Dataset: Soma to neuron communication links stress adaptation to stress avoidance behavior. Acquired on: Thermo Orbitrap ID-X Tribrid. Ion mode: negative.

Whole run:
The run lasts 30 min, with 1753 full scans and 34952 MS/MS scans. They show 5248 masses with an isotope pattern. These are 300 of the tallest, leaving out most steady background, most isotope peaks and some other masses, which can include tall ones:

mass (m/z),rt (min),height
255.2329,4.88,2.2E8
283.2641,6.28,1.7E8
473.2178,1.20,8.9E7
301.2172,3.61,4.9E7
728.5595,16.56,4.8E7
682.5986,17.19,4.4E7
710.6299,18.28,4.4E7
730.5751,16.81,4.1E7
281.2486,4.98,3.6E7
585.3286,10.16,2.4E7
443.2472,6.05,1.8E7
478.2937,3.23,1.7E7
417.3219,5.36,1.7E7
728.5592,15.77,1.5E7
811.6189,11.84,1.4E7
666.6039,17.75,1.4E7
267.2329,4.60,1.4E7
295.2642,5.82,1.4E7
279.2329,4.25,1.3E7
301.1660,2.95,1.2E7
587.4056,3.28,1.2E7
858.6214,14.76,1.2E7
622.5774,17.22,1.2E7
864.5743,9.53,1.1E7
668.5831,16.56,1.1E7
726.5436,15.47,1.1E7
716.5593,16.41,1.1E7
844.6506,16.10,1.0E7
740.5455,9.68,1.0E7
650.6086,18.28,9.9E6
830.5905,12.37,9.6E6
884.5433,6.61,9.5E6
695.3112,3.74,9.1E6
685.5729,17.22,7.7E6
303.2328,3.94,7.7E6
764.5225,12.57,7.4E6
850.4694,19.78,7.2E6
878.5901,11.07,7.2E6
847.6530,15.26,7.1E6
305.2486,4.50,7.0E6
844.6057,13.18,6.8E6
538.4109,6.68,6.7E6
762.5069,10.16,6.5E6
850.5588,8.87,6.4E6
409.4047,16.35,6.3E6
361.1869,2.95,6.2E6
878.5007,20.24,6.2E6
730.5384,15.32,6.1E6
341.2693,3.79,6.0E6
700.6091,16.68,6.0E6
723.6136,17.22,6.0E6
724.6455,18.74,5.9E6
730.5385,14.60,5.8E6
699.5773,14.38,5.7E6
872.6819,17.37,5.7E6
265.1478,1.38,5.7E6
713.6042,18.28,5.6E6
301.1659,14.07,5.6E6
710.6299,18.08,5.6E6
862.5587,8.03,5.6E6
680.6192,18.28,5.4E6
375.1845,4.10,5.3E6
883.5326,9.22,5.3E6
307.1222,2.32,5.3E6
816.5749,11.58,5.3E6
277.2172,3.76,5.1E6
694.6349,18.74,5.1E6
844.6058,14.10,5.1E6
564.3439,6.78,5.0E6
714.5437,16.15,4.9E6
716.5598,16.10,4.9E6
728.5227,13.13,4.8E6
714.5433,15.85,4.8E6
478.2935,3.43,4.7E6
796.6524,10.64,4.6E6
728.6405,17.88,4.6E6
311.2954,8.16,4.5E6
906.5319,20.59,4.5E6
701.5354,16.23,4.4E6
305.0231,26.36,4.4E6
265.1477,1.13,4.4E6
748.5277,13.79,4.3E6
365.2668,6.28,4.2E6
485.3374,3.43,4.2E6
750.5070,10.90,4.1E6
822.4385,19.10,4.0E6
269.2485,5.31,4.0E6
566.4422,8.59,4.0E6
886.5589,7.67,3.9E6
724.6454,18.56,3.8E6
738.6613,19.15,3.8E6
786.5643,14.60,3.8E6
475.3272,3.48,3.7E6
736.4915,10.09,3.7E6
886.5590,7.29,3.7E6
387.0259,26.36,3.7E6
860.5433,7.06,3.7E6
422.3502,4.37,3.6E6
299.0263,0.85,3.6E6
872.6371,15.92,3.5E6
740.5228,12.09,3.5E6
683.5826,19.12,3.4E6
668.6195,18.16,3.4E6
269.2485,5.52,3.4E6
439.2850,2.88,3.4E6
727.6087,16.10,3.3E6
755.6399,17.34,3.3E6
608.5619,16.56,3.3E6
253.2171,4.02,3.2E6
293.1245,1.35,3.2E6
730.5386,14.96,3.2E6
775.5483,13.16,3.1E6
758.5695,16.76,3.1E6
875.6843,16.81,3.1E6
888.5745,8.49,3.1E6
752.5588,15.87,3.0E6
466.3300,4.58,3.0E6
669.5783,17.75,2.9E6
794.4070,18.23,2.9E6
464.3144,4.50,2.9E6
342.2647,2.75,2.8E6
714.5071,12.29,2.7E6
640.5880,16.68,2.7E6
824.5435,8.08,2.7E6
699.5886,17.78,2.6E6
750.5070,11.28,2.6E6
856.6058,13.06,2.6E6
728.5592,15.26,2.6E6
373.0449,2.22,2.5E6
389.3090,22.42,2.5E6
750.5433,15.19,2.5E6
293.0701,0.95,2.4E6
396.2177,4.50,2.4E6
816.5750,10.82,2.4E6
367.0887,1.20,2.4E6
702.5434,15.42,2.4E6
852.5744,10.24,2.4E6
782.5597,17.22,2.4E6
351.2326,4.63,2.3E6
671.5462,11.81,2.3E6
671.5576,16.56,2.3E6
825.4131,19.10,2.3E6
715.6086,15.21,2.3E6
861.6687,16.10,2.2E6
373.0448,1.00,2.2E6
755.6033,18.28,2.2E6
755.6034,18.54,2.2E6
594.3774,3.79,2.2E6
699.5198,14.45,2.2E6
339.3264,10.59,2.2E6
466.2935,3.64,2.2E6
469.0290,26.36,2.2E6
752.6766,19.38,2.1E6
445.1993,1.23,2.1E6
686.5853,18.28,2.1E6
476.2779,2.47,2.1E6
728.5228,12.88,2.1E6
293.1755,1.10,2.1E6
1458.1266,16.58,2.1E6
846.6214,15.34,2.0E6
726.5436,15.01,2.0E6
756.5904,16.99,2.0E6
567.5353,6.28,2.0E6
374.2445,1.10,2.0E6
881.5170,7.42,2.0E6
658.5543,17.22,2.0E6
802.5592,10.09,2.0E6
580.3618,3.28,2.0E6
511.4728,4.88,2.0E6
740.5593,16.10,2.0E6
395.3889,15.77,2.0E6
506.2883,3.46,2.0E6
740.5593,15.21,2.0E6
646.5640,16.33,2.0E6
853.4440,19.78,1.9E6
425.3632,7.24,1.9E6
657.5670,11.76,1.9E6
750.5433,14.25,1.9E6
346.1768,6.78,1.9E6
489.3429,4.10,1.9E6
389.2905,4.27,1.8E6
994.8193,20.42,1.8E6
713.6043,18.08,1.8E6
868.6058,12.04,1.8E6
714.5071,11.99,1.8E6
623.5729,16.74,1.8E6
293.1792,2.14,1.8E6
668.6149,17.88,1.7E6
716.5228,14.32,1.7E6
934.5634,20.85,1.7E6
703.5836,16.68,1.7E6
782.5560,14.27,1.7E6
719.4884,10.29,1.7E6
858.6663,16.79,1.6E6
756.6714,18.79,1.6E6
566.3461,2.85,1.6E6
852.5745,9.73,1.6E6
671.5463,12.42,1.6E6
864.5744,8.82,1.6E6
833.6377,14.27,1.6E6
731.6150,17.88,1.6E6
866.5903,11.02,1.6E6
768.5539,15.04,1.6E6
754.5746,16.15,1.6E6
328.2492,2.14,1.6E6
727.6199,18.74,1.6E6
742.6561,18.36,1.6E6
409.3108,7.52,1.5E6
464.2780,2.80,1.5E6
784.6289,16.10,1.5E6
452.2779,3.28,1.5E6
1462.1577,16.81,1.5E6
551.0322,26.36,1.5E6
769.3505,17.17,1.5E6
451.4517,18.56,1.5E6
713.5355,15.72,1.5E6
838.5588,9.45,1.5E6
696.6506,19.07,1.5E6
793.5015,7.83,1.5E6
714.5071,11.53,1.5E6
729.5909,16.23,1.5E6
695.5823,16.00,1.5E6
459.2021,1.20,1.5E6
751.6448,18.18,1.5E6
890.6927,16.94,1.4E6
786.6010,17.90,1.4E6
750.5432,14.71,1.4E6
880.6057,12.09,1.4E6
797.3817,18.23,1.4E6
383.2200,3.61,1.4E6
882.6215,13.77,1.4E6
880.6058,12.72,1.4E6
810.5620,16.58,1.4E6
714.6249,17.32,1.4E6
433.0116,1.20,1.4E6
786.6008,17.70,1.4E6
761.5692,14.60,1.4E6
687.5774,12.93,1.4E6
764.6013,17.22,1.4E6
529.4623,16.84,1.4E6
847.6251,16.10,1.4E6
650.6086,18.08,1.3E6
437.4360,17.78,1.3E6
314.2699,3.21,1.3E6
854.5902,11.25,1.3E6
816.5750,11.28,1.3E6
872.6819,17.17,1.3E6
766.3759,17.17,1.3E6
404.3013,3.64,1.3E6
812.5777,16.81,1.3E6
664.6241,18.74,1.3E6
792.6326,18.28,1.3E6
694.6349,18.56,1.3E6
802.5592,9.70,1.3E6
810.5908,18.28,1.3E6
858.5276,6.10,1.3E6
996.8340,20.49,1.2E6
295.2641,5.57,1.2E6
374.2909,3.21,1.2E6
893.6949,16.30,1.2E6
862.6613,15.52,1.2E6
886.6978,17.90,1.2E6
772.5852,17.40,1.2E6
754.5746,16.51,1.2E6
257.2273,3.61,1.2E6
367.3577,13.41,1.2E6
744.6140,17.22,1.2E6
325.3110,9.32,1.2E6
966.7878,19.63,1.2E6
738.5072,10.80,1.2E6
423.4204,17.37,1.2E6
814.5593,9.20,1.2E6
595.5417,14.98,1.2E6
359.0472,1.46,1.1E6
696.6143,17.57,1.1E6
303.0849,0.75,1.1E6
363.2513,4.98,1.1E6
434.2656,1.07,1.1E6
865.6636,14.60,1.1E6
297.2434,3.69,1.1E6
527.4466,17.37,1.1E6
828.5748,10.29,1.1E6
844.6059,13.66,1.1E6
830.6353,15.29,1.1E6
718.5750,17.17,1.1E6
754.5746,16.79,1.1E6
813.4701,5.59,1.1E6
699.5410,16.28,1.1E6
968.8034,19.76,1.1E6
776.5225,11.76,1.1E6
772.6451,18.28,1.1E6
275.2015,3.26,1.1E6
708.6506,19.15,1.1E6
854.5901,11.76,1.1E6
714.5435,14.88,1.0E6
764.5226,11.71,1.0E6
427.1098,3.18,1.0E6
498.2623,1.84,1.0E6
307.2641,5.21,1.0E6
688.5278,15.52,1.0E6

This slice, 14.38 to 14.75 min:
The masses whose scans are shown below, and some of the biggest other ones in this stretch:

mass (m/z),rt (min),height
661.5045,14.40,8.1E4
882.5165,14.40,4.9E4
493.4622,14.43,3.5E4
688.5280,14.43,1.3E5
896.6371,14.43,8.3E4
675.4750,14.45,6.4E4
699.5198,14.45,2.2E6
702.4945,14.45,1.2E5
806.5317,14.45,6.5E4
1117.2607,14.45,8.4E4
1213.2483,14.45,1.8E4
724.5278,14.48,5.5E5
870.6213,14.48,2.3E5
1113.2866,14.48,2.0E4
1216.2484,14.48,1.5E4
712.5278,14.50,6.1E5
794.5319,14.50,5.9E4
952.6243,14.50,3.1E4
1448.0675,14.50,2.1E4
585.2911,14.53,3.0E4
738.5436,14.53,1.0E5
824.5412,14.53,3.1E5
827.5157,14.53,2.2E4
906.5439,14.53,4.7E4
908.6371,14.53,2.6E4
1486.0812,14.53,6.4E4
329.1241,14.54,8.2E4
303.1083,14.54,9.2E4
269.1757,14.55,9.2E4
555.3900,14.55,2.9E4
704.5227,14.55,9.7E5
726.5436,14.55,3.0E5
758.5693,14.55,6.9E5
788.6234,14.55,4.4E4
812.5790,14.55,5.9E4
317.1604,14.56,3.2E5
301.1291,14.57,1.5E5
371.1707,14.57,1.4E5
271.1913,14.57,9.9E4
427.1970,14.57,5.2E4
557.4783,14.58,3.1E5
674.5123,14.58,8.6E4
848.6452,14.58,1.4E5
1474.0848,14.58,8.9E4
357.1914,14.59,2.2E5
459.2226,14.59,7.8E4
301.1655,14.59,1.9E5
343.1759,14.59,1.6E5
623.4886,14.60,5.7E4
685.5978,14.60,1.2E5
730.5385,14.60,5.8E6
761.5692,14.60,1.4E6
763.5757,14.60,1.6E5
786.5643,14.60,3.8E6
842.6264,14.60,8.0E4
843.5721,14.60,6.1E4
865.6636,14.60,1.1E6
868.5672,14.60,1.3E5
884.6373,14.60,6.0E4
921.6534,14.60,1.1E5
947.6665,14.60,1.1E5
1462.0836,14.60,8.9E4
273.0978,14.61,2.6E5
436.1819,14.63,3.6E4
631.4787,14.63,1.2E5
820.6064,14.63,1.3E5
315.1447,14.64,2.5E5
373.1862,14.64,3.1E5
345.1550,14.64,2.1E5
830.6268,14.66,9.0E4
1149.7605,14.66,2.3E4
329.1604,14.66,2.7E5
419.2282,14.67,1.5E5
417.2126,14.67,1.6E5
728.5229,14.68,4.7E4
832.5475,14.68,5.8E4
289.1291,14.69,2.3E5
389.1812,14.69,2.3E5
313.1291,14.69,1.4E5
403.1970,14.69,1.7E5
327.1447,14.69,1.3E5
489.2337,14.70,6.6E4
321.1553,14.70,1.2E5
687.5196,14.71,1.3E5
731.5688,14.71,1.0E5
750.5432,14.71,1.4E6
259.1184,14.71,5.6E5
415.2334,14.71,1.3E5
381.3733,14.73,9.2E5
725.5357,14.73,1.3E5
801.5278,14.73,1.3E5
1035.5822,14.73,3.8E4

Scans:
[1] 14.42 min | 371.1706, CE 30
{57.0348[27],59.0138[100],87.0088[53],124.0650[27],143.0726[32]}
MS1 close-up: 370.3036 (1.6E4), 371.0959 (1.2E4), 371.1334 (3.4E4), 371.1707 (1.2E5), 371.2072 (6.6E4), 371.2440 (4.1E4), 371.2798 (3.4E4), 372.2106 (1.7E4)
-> Ion formula probably C18H27O8-. This scan alone may not settle the call. The spectrum may be mixed.
Peaks: 87.0088: C3H3O3-; 59.0138: C2H3O2-; 57.0348: C3H5O-

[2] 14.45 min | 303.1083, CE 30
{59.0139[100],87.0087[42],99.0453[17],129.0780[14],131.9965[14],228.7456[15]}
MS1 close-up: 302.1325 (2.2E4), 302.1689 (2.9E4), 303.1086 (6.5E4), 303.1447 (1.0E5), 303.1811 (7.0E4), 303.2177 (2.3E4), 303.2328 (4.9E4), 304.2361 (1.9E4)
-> Ion formula probably C13H19O8-. The spectrum may be mixed.
Peaks: 99.0453: C5H7O2-; 87.0087: C3H3O3-; 59.0139: C2H3O2-

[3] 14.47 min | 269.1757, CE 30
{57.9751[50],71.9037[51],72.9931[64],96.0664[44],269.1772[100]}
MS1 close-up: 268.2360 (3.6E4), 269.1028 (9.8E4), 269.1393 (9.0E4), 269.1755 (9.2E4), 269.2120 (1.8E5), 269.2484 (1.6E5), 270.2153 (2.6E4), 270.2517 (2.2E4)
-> Ion formula probably C15H25O4-. The spectrum may be mixed.

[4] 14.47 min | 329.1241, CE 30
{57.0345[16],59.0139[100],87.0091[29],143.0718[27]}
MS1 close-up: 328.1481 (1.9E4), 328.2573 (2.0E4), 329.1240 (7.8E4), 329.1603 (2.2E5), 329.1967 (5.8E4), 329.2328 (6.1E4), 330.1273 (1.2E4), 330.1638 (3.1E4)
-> The ion is C15H21O8-. This scan alone may not settle the call. The spectrum may be mixed.
Peaks: 143.0718: C7H11O3-; 87.0091: C3H3O3-; 59.0139: C2H3O2-; 57.0345: C3H5O-

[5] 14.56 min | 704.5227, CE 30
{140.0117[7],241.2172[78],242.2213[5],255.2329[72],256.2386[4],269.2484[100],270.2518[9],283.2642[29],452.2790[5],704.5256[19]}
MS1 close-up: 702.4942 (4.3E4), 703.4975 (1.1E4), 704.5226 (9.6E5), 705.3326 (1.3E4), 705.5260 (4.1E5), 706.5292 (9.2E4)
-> [M-H]- of PE 33:0, C38H76NO8P (rule-based lipid annotation).
Peaks: 704.5256: precursor; 452.2790: C21H43NO7P-; 283.2642: C18H35O2-; 269.2484: C17H33O2-; 255.2329: C16H31O2-; 241.2172: C15H29O2-; 140.0117: C2H7NO4P-

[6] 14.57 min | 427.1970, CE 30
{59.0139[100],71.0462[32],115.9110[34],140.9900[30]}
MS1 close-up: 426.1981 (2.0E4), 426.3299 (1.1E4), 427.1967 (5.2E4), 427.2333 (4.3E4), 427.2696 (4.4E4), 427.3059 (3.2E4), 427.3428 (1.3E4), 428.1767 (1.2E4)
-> Ion formula probably C21H31O9-. This ion alone may not settle the call. The spectrum may be mixed.
Peaks: 59.0139: C2H3O2-

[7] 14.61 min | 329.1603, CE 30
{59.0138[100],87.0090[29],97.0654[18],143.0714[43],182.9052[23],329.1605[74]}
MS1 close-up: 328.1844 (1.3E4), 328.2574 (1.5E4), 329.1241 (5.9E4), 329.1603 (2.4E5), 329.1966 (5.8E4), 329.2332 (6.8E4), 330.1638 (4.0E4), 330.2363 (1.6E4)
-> The ion is C16H25O7-.
Peaks: 329.1605: precursor; 143.0714: C7H11O3-; 97.0654: C6H9O-; 87.0090: C3H3O3-; 59.0138: C2H3O2-

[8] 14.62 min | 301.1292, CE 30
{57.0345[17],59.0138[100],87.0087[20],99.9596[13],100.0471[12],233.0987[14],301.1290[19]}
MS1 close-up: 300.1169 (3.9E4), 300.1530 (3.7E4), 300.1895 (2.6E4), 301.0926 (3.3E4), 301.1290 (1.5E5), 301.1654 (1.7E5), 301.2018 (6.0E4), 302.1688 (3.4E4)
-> The ion is C14H21O7-.
Peaks: 301.1290: precursor; 87.0087: C3H3O3-; 59.0138: C2H3O2-; 57.0345: C3H5O-

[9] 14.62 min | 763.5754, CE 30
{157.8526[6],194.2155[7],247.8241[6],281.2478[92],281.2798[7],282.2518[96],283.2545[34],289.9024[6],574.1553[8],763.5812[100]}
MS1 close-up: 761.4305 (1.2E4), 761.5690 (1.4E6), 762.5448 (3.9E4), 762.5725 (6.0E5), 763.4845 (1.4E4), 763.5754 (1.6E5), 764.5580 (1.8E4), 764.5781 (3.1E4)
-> Ion formula probably C42H82O9P-. The selected precursor is its M+2 isotope peak.

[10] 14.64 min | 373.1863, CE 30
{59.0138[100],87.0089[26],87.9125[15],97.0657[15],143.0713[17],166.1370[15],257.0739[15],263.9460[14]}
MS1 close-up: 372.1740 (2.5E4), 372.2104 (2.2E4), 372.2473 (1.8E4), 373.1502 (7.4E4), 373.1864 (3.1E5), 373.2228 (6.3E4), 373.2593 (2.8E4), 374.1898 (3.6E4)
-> The ion is C18H29O8-.
Peaks: 143.0713: C7H11O3-; 97.0657: C6H9O-; 87.0089: C3H3O3-; 59.0138: C2H3O2-

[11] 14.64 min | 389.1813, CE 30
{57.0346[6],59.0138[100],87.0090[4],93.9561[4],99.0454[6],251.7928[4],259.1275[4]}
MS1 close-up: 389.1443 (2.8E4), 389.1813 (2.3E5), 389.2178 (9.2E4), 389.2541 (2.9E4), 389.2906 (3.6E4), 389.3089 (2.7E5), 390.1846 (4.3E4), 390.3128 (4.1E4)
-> The ion is C18H29O9-.
Peaks: 99.0454: C5H7O2-; 87.0090: C3H3O3-; 59.0138: C2H3O2-; 57.0346: C3H5O-

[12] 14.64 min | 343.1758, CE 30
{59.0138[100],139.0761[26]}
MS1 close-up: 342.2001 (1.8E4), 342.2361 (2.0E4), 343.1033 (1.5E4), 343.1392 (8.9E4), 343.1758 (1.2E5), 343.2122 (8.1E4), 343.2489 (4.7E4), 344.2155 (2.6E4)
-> The ion is C17H27O7-.
Peaks: 139.0761: C8H11O2-; 59.0138: C2H3O2-

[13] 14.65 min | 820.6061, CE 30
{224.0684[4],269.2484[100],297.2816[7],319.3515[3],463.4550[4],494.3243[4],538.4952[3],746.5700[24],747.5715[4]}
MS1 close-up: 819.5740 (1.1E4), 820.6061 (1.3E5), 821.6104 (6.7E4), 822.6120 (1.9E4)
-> The fragments point to phosphatidylcholine: PC 17:0_17:0, C42H84NO8P, [M+CH3COO]-.
Peaks: 746.5700: C41H81NO8P- (C3H6O2 lost); 269.2484: C17H33O2-; 224.0684: C7H15NO5P-

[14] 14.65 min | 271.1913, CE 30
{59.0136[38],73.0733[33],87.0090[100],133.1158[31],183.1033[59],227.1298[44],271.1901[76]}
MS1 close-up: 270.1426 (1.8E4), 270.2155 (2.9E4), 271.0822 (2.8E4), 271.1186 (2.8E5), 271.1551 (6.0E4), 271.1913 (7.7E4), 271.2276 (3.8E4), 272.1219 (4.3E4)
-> The ion is C15H27O4-.
Peaks: 271.1901: precursor; 227.1298: C12H19O4- (C3H8 lost); 183.1033: C10H15O3- (C5H12O lost); 87.0090: C3H3O3-; 59.0136: C2H3O2-

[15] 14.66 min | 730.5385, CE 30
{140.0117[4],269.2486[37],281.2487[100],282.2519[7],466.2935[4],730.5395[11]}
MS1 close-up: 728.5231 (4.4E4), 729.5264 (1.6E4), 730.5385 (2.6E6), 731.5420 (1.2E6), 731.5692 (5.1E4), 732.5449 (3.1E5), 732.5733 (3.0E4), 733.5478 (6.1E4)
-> phosphatidylethanolamine; PE 17:0_18:1; C40H78NO8P; [M-H]-.
Peaks: 730.5395: precursor; 466.2935: C22H45NO7P-; 281.2487: C18H33O2-; 269.2486: C17H33O2-; 140.0117: C2H7NO4P-

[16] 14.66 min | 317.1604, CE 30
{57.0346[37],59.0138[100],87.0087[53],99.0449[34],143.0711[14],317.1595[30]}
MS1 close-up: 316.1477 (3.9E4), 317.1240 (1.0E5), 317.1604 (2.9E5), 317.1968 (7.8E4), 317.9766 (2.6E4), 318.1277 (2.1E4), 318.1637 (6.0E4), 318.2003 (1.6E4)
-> The ion is C15H25O7-.
Peaks: 317.1595: precursor; 143.0711: C7H11O3-; 99.0449: C5H7O2-; 87.0087: C3H3O3-; 59.0138: C2H3O2-; 57.0346: C3H5O-

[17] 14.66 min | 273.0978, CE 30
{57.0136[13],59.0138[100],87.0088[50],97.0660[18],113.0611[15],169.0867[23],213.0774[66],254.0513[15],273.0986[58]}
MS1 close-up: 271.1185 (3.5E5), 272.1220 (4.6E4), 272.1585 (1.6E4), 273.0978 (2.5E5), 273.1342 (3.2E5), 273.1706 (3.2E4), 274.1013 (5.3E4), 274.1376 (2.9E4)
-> The ion is C12H17O7-.
Peaks: 273.0986: precursor; 213.0774: C10H13O5- (C2H4O2 lost); 169.0867: C9H13O3-; 113.0611: C6H9O2-; 97.0660: C6H9O-; 87.0088: C3H3O3-; 59.0138: C2H3O2-

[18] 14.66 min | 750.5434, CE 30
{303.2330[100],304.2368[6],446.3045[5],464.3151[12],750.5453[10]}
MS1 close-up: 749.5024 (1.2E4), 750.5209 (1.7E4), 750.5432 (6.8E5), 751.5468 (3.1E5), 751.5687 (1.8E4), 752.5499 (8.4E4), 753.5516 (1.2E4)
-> Ion C43H77NO7P-, likely [M-H]- of C43H78NO7P; structure open.
Peaks: 750.5453: precursor; 464.3151: C23H47NO6P-; 446.3045: C23H45NO5P-; 303.2330: C20H31O2-

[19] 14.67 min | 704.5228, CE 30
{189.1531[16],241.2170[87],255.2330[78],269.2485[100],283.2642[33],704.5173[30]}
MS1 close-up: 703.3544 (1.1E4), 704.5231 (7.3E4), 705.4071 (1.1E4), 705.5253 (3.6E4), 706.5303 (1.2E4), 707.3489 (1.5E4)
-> [M-H]- of PE 33:0, C38H76NO8P.
Peaks: 704.5173: precursor; 283.2642: C18H35O2-; 269.2485: C17H33O2-; 255.2330: C16H31O2-; 241.2170: C15H29O2-; 189.1531: C13H19N-•

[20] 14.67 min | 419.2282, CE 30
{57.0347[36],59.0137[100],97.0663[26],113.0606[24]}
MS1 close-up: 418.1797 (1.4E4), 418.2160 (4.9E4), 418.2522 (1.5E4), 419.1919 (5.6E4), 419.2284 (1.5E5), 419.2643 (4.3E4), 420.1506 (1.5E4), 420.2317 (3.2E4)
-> The ion is C20H35O9-.
Peaks: 113.0606: C6H9O2-; 97.0663: C6H9O-; 59.0137: C2H3O2-; 57.0347: C3H5O-

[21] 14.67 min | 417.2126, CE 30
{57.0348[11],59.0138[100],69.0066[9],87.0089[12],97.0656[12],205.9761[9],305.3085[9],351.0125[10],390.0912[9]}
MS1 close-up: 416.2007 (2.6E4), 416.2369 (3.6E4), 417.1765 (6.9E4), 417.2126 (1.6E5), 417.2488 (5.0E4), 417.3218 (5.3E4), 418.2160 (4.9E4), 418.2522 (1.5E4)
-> The ion is C20H33O9-.
Peaks: 97.0656: C6H9O-; 87.0089: C3H3O3-; 59.0138: C2H3O2-; 57.0348: C3H5O-

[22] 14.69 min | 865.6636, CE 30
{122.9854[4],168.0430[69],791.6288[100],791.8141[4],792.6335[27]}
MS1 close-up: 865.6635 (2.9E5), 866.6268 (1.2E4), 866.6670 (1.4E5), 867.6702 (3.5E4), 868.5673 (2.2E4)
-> A weak lead: SM 39:0;O4, C44H91N2O8P, [M+CH3COO]-.
Peaks: 791.6288: C43H88N2O8P- (C3H6O2 lost); 168.0430: C4H11NO4P-

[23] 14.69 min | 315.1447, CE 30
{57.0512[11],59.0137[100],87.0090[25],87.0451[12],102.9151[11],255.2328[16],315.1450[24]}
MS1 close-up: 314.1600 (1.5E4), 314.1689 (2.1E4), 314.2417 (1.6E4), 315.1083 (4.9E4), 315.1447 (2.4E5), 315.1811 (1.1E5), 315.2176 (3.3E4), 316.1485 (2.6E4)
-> The ion is C15H23O7-. This scan alone may not settle the call.
Peaks: 315.1450: precursor; 87.0451: C4H7O2-; 87.0090: C3H3O3-; 59.0137: C2H3O2-

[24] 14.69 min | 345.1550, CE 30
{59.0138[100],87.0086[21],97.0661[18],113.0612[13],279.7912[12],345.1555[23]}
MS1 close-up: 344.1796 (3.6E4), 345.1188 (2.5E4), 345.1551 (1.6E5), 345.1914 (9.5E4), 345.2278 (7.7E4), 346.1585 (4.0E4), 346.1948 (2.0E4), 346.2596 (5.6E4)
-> The ion is C16H25O8-.
Peaks: 345.1555: precursor; 113.0612: C6H9O2-; 97.0661: C6H9O-; 87.0086: C3H3O3-; 59.0138: C2H3O2-

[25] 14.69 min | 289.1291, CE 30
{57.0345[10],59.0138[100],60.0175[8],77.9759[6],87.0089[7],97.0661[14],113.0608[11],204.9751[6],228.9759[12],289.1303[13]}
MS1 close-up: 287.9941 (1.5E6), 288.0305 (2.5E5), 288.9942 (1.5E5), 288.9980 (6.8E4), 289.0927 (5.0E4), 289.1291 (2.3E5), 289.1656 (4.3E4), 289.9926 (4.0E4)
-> Ion formula probably C13H21O7-. The spectrum may be mixed.
Peaks: 289.1303: precursor; 113.0608: C6H9O2-; 97.0661: C6H9O-; 87.0089: C3H3O3-; 59.0138: C2H3O2-; 57.0345: C3H5O-

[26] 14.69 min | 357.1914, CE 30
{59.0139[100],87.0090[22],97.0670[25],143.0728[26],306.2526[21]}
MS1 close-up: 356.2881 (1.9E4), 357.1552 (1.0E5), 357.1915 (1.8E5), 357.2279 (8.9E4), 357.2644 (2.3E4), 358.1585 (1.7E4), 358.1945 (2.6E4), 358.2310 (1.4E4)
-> The ion is C18H29O7-.
Peaks: 87.0090: C3H3O3-; 59.0139: C2H3O2-

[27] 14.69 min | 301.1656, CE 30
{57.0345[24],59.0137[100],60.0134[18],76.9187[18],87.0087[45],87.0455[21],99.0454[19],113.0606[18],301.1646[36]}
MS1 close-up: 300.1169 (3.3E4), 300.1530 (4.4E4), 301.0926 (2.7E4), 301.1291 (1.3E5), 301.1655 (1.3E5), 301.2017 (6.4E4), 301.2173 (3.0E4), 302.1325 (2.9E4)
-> The ion is C15H25O6-.
Peaks: 301.1646: precursor; 113.0606: C6H9O2-; 99.0454: C5H7O2-; 87.0455: C4H7O2-; 87.0087: C3H3O3-; 59.0137: C2H3O2-; 57.0345: C3H5O-

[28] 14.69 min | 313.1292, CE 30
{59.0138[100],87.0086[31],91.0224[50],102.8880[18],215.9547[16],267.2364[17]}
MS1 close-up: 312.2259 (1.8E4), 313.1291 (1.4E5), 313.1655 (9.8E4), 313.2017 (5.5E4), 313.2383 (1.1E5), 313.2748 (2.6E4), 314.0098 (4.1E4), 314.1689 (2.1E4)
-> Ion formula probably C15H21O7-. This scan alone may not settle the call. The spectrum may be mixed.
Peaks: 87.0086: C3H3O3-; 59.0138: C2H3O2-

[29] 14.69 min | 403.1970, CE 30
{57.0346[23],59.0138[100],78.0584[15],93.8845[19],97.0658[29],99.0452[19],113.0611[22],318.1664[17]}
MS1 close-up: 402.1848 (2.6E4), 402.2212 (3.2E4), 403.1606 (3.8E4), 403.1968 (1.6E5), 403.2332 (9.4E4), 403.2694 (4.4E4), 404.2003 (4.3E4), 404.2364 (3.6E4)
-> The ion is C19H31O9-.
Peaks: 113.0611: C6H9O2-; 99.0452: C5H7O2-; 97.0658: C6H9O-; 59.0138: C2H3O2-; 57.0346: C3H5O-

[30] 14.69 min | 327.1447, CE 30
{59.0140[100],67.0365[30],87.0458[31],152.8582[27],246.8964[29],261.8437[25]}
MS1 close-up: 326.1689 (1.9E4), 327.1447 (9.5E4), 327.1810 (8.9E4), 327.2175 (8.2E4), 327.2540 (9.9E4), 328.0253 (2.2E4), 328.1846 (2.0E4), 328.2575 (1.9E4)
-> Ion formula probably C16H23O7-. This scan alone may not settle the call. The spectrum may be mixed.
Peaks: 87.0458: C4H7O2-; 59.0140: C2H3O2-

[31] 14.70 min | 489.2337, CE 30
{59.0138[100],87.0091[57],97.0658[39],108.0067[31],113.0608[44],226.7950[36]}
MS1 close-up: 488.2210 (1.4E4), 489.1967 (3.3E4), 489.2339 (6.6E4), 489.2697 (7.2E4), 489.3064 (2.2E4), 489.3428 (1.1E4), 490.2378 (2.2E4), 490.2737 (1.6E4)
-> Ion formula probably C23H37O11-. The spectrum may be mixed.
Peaks: 113.0608: C6H9O2-; 97.0658: C6H9O-; 87.0091: C3H3O3-; 59.0138: C2H3O2-

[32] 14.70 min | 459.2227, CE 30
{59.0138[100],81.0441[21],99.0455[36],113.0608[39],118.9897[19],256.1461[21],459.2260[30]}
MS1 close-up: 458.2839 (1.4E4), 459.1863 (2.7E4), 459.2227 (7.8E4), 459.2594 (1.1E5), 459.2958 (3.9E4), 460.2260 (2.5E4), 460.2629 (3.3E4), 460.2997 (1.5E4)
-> Ion formula probably C22H35O10-. This ion alone may not settle the call. The spectrum may be mixed.
Peaks: 459.2260: precursor; 113.0608: C6H9O2-; 99.0455: C5H7O2-; 59.0138: C2H3O2-

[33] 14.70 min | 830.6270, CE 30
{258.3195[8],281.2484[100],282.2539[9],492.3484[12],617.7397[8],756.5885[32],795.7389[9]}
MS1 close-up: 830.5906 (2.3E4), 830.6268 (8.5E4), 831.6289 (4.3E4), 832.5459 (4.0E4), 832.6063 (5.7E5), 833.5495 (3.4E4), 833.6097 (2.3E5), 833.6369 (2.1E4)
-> Ion C46H89NO9P-, likely [M+CH3COO]- of C44H86NO7P; structure open. Likely class: Glycerophospholipids.
Peaks: 281.2484: C18H33O2-

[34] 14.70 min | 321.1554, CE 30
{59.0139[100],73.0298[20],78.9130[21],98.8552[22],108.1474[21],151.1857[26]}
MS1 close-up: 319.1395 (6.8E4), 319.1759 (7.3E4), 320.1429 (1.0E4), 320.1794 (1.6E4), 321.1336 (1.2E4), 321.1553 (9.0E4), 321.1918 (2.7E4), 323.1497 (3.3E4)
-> The ion is C14H25O8-. This scan alone may not settle the call.
Peaks: 73.0298: C3H5O2-; 59.0139: C2H3O2-

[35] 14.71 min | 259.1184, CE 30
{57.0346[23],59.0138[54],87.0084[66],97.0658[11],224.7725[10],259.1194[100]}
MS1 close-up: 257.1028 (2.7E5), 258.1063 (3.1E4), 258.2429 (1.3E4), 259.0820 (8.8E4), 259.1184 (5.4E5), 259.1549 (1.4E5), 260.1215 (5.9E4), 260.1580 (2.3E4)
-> The ion is C12H19O6-.
Peaks: 259.1194: precursor; 97.0658: C6H9O-; 87.0084: C3H3O3-; 59.0138: C2H3O2-; 57.0346: C3H5O-

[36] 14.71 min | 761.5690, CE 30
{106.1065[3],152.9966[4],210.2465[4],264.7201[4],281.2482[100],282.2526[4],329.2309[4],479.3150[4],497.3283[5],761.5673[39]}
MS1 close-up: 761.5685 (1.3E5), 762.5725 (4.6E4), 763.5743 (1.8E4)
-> Ion formula probably C42H82O9P-.
Peaks: 761.5673: precursor; 281.2482: C18H33O2-

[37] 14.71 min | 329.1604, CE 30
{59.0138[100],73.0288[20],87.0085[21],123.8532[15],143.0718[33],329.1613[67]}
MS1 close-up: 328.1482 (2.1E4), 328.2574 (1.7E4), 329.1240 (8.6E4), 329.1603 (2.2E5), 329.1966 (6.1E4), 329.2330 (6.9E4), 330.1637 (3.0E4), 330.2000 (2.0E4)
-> The ion is C16H25O7-. This scan alone may not settle the call.
Peaks: 329.1613: precursor; 143.0718: C7H11O3-; 87.0085: C3H3O3-; 73.0288: C3H5O2-; 59.0138: C2H3O2-

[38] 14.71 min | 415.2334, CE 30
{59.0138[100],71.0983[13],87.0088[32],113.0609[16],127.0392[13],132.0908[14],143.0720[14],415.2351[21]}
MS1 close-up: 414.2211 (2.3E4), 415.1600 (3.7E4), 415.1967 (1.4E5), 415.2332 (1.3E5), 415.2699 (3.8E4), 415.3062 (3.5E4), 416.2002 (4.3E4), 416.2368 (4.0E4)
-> The ion is C21H35O8-.
Peaks: 415.2351: precursor; 143.0720: C7H11O3-; 127.0392: C6H7O3-; 113.0609: C6H9O2-; 87.0088: C3H3O3-; 59.0138: C2H3O2-

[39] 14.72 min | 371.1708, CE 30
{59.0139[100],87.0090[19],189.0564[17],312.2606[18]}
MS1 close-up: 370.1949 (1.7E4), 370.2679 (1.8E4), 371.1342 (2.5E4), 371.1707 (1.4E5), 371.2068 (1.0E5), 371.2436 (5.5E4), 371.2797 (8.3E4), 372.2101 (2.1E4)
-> Ion formula probably C18H27O8-. The spectrum may be mixed.
Peaks: 189.0564: C11H9O3-; 87.0090: C3H3O3-; 59.0139: C2H3O2-

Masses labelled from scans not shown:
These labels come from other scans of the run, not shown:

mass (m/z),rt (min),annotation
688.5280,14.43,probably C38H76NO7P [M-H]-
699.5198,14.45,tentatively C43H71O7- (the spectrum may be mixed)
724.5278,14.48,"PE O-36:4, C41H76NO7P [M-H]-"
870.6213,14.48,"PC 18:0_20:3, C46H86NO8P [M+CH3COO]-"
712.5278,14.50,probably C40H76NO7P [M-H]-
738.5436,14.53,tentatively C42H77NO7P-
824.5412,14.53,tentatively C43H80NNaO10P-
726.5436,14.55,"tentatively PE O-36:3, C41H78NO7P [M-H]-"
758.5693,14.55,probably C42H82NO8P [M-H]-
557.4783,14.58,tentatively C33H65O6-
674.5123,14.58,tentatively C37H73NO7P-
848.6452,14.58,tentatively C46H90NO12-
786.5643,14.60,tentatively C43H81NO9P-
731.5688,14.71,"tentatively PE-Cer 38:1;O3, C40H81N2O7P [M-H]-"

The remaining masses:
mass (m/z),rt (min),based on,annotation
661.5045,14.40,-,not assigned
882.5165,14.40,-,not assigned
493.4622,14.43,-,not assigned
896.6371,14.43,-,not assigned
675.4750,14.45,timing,probably [M+Cl]- of the molecule that gives 699.5198 (tentatively C41H68O5)
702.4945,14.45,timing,probably [M+NO3]- of the molecule that gives 699.5198 (tentatively C41H68O5)
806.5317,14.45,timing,probably [M-H+CH3COONa]- of the molecule that gives 724.5278 (PE O-36:4)
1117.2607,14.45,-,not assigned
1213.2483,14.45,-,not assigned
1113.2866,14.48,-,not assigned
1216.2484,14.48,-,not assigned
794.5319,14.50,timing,probably [M-H+CH3COONa]- of the molecule that gives 712.5278 (C40H76NO7P)
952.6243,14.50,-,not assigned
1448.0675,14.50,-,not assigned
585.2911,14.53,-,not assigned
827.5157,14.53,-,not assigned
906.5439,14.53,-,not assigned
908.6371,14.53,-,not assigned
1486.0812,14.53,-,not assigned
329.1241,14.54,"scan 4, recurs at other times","probably C15H21O8- (the spectrum may be mixed) (perhaps background, or a peak's tail)"
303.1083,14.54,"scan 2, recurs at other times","tentatively C13H19O8- (the spectrum may be mixed) (perhaps background, or a peak's tail)"
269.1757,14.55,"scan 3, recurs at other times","tentatively C15H25O4- (the spectrum may be mixed) (perhaps background, or a peak's tail)"
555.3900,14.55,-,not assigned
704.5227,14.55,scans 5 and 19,"PE 33:0, C38H76NO8P [M-H]-"
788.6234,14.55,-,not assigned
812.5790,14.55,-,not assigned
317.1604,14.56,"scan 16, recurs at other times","C15H25O7- (perhaps background, or a peak's tail)"
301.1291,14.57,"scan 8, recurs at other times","C14H21O7- (perhaps background, or a peak's tail)"
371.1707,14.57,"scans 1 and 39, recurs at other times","tentatively C18H27O8- (the spectrum may be mixed) (perhaps background, or a peak's tail)"
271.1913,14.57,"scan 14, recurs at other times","C15H27O4- (perhaps background, or a peak's tail)"
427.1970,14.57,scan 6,tentatively C21H31O9- (the spectrum may be mixed)
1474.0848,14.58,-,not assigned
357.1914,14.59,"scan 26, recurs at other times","C18H29O7- (perhaps background, or a peak's tail)"
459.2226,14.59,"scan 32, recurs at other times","tentatively C22H35O10- (the spectrum may be mixed) (perhaps background, or a peak's tail)"
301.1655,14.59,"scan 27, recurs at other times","C15H25O6- (perhaps background, or a peak's tail)"
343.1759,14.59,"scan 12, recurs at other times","C17H27O7- (perhaps background, or a peak's tail)"
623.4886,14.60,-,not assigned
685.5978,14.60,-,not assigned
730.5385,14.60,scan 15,"PE 17:0_18:1, C40H78NO8P [M-H]-"
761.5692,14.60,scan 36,tentatively C42H82O9P-
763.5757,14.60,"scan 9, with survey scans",probably an isotope peak of 761.5692
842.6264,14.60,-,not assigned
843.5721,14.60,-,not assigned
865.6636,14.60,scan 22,"tentatively SM 39:0;O4, C44H91N2O8P [M+CH3COO]-"
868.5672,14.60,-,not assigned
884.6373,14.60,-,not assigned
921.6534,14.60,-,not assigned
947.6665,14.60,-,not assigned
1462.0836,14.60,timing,probably [2M-H]- of the molecule that gives 730.5385 (PE 17:0_18:1)
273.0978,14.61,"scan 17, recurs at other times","C12H17O7- (perhaps background, or a peak's tail)"
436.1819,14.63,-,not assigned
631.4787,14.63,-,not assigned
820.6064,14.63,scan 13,"PC 17:0_17:0, C42H84NO8P [M+CH3COO]-"
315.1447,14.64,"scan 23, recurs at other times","probably C15H23O7- (perhaps background, or a peak's tail)"
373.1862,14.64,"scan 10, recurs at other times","C18H29O8- (perhaps background, or a peak's tail)"
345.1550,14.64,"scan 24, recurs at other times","C16H25O8- (perhaps background, or a peak's tail)"
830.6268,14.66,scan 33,probably C44H86NO7P [M+CH3COO]-
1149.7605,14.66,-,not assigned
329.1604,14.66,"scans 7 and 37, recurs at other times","C16H25O7- (perhaps background, or a peak's tail)"
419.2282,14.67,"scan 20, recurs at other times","C20H35O9- (perhaps background, or a peak's tail)"
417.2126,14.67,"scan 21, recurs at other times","C20H33O9- (perhaps background, or a peak's tail)"
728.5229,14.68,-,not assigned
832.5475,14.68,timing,probably [M-H+CH3COONa]- of the molecule that gives 750.5432 (C43H78NO7P)
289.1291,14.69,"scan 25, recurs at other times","tentatively C13H21O7- (the spectrum may be mixed) (perhaps background, or a peak's tail)"
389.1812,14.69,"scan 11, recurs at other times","C18H29O9- (perhaps background, or a peak's tail)"
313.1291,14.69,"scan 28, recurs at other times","tentatively C15H21O7- (the spectrum may be mixed) (perhaps background, or a peak's tail)"
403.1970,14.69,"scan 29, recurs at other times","C19H31O9- (perhaps background, or a peak's tail)"
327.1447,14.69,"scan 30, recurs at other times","tentatively C16H23O7- (the spectrum may be mixed) (perhaps background, or a peak's tail)"
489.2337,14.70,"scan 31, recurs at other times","tentatively C23H37O11- (the spectrum may be mixed) (perhaps background, or a peak's tail)"
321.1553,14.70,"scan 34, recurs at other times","probably C14H25O8- (perhaps background, or a peak's tail)"
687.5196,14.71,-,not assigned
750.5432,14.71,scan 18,probably C43H78NO7P [M-H]-
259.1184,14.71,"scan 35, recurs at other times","C12H19O6- (perhaps background, or a peak's tail)"
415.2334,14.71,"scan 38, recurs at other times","C21H35O8- (perhaps background, or a peak's tail)"
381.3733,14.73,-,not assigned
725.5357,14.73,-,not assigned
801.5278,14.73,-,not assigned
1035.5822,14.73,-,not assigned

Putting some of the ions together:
- At 14.45 min, 3 masses probably come from one molecule, C41H68O5: 699.5198 [M+CH3COO]-, 675.4750 [M+Cl]- and 702.4945 [M+NO3]-.
- At 14.48 min, 2 masses probably come from one molecule, PE O-36:4 (C41H76NO7P): 724.5278 [M-H]- and 806.5317 [M-H+CH3COONa]-.
- At 14.50 min, 2 masses probably come from one molecule, C40H76NO7P: 712.5278 [M-H]- and 794.5319 [M-H+CH3COONa]-.
- At 14.60 min, 2 masses probably come from one molecule, PE 17:0_18:1 (C40H78NO8P): 730.5385 [M-H]- and 1462.0836 [2M-H]-.
- At 14.71 min, 2 masses probably come from one molecule, C43H78NO7P: 750.5432 [M-H]- and 832.5475 [M-H+CH3COONa]-.